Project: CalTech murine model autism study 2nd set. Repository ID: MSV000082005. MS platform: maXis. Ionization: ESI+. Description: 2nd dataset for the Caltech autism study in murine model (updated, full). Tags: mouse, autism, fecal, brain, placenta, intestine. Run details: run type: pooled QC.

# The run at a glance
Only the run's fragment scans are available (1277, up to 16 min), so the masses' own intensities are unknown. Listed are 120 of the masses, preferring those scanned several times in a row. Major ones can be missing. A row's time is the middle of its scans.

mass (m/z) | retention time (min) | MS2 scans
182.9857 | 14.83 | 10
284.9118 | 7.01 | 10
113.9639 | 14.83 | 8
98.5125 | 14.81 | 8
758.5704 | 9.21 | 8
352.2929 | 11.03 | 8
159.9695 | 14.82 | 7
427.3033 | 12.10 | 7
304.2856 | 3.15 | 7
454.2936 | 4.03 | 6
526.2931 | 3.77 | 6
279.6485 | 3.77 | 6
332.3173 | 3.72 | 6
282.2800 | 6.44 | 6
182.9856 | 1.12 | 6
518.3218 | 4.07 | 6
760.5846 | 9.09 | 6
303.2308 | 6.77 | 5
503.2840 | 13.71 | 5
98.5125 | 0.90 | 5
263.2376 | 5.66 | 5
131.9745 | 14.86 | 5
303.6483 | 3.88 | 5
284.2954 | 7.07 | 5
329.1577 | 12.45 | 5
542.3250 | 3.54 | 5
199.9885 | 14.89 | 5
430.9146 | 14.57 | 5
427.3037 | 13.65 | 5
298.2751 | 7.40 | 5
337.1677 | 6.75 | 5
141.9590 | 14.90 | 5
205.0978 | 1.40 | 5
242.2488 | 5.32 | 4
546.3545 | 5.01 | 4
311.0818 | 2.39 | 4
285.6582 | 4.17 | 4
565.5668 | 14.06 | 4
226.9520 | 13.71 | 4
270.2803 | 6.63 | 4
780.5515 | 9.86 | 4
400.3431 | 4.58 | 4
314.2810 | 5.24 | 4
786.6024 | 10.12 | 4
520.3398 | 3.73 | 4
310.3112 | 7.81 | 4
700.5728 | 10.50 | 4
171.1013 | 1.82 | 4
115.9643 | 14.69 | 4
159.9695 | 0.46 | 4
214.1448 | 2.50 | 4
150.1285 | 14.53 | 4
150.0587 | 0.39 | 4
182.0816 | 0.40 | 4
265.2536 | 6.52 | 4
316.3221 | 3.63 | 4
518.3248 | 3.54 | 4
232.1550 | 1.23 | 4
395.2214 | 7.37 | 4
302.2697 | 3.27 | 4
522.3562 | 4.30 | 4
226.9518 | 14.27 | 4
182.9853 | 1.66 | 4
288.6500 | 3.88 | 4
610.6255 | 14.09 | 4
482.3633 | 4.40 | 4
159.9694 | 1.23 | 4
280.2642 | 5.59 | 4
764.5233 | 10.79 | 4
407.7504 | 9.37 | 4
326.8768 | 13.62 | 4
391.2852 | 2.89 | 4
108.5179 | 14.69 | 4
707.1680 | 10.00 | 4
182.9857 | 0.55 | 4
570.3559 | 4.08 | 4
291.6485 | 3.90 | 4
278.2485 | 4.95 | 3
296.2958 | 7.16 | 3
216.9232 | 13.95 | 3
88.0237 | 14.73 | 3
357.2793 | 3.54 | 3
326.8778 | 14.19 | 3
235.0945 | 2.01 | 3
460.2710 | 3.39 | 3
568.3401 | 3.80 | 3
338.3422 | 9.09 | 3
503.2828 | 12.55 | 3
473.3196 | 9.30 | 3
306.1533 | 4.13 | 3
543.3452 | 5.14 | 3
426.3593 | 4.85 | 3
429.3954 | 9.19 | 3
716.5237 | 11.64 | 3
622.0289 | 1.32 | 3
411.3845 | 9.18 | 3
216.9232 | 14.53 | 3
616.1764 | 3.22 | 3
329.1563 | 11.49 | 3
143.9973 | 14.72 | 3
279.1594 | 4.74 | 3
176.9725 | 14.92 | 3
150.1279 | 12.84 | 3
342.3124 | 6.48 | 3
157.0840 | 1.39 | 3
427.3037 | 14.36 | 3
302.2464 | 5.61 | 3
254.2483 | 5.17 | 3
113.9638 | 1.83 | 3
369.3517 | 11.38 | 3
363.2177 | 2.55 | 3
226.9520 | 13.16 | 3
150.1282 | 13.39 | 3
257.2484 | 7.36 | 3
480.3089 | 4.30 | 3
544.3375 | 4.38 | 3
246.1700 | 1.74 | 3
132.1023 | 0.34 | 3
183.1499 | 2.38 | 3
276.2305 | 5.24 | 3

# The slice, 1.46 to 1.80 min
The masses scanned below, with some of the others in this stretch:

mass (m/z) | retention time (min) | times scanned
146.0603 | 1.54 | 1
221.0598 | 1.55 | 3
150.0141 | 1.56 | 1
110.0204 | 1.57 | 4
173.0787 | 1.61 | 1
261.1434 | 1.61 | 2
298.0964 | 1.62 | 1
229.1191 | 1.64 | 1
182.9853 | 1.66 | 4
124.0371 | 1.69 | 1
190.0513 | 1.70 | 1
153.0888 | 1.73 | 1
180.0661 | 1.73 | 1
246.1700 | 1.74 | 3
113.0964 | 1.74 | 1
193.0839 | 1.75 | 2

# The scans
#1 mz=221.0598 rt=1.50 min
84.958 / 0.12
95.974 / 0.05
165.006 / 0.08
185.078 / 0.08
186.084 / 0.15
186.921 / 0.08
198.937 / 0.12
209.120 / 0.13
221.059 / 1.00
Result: Tentative composition C10H10ClN4+. This scan alone may not settle the call.

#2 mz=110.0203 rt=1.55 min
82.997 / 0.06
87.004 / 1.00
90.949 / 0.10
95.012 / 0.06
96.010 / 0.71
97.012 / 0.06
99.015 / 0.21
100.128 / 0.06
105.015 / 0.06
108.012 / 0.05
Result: Likely inorganic or metal-containing ion. This scan alone may not settle the call. Confidence 0.89.

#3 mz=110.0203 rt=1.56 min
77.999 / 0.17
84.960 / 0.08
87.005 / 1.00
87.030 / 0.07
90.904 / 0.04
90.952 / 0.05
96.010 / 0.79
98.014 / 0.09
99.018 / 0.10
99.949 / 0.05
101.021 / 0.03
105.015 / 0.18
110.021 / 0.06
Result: Likely inorganic or metal-containing ion. This scan alone may not settle the call. Confidence 0.90.

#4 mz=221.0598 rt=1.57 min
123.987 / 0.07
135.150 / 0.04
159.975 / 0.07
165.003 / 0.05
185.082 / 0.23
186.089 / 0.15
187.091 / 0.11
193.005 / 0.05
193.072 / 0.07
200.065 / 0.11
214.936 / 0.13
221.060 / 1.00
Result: Composition C10H10ClN4+; not identified further. This scan alone may not settle the call.

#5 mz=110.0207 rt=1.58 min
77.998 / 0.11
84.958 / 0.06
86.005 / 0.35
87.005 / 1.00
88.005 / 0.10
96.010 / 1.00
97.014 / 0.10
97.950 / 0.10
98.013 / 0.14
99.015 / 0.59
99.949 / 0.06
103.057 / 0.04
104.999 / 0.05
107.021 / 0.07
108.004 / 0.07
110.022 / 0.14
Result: Likely inorganic or metal-containing ion. This scan alone may not settle the call. Confidence 0.90.

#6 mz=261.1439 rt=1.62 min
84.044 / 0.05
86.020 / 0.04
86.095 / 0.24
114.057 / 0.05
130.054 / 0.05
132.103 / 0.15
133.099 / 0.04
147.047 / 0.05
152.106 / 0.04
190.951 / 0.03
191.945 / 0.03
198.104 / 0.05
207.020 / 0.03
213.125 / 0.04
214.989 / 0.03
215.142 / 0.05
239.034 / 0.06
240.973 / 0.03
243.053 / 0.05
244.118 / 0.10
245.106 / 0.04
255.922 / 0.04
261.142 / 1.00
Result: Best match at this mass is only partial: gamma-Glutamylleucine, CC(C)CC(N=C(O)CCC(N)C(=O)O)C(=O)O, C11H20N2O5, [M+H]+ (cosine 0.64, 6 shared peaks). Ranked ion formulas (unconfirmed): C11H21N2O5+ 0.89. The first would be C11H20N2O5 as [M+H]+. If C11H21N2O5+: fragments: 244.118 C11H18NO5+, 213.125 C10H17N2O3+, 152.106 C9H14NO+, 133.099 C5H13N2O2+, 132.103 C6H14NO2+, 86.095 C5H12N+, 84.044 C4H6NO+. Neutral losses: NH3 to 244.118.

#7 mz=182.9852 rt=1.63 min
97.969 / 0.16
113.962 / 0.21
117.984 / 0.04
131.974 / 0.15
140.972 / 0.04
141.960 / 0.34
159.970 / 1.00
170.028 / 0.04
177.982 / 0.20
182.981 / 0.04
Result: Likely inorganic or metal-containing ion. Confidence 0.80.

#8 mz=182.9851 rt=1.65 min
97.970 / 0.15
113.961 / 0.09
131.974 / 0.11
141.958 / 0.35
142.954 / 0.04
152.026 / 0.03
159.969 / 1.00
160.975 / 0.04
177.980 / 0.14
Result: Likely inorganic or metal-containing ion. Confidence 0.80.

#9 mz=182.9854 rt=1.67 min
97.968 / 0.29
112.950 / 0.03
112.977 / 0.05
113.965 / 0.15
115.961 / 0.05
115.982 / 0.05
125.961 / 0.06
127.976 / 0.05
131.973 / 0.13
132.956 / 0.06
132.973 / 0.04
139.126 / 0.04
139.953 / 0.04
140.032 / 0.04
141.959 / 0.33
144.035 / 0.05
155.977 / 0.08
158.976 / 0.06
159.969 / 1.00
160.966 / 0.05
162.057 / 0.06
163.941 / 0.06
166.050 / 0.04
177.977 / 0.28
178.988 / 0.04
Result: Likely inorganic or metal-containing ion. Confidence 0.80.

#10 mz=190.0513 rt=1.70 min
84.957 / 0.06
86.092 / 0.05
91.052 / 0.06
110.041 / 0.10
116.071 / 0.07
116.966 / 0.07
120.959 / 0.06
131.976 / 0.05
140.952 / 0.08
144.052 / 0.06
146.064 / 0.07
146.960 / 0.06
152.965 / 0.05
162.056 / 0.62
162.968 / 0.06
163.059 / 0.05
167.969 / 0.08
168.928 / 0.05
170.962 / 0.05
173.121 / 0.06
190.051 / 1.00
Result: Ion C10H8NO3+, likely [M+H]+ of C10H7NO3; structure open. This scan alone may not settle the call. Confidence 0.80.
Candidates for C10H7NO3 [M+H]+, with the chance of each: Kynurenic acid, O=C(O)c1cc(=O)c2ccccc2[nH]1, p=12%; something else, p=88%
Annotated peaks: 190.051: C10H8NO3+ (precursor); 162.056: C9H8NO2+ (CO lost)

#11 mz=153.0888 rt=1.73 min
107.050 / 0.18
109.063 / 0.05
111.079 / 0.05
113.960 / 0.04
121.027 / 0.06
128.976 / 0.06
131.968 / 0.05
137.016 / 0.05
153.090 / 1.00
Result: Tentative composition C5H9N6+. This ion alone may not settle the call.

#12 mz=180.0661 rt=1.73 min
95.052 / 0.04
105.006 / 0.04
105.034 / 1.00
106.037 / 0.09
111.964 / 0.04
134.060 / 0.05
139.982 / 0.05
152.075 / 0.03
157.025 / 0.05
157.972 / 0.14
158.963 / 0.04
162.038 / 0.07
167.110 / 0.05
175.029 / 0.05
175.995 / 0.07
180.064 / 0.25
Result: Composition C9H10NO3+; not identified further. This scan alone may not settle the call. Confidence 0.96.
Annotated peaks: 180.064: C9H10NO3+ (precursor); 134.060: C8H8NO+ (CH2O2 lost); 105.034: C7H5O+ (C2H5NO2 lost)

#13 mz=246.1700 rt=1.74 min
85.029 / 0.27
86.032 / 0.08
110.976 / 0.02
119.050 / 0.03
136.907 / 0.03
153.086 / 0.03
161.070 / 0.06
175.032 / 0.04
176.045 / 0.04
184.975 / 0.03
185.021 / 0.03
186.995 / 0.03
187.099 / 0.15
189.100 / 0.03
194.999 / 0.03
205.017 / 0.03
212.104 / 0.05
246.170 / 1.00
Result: Composition C12H24NO4+; not identified further.

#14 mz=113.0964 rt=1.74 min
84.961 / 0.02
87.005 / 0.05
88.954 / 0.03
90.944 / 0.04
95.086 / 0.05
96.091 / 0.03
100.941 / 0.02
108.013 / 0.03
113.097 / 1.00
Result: Ion C7H13O+, likely [M+H]+ of C7H12O; structure open.

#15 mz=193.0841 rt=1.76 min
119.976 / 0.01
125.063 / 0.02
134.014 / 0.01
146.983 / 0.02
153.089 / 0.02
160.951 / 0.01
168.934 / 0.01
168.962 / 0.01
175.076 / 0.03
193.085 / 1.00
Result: Composition C9H14NaO3+; not identified further. This ion alone may not settle the call.

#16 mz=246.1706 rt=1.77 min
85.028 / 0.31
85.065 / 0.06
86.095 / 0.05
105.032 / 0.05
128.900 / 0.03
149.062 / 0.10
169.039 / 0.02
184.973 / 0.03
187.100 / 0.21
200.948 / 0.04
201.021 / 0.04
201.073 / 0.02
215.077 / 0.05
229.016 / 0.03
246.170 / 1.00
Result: Composition C12H24NO4+; not identified further.

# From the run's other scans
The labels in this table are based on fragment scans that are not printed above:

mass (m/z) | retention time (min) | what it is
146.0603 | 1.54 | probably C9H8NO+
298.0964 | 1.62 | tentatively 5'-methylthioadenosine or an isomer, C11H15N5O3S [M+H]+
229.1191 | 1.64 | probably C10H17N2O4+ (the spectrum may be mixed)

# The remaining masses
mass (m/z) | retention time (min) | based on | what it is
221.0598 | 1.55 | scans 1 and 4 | tentatively C10H10ClN4+
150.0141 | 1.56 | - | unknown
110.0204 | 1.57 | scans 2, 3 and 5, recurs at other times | probably an inorganic or metal-containing ion (perhaps background, or a peak's tail)
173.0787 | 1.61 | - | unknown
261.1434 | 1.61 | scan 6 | unknown
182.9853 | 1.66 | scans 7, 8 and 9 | probably an inorganic or metal-containing ion
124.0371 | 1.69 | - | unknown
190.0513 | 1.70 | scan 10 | probably C10H7NO3 [M+H]+
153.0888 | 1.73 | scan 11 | tentatively C5H9N6+
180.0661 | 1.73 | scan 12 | probably C9H10NO3+
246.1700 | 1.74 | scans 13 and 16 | probably C12H24NO4+
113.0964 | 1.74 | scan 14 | probably C7H12O [M+H]+
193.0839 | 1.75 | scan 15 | probably C9H14NaO3+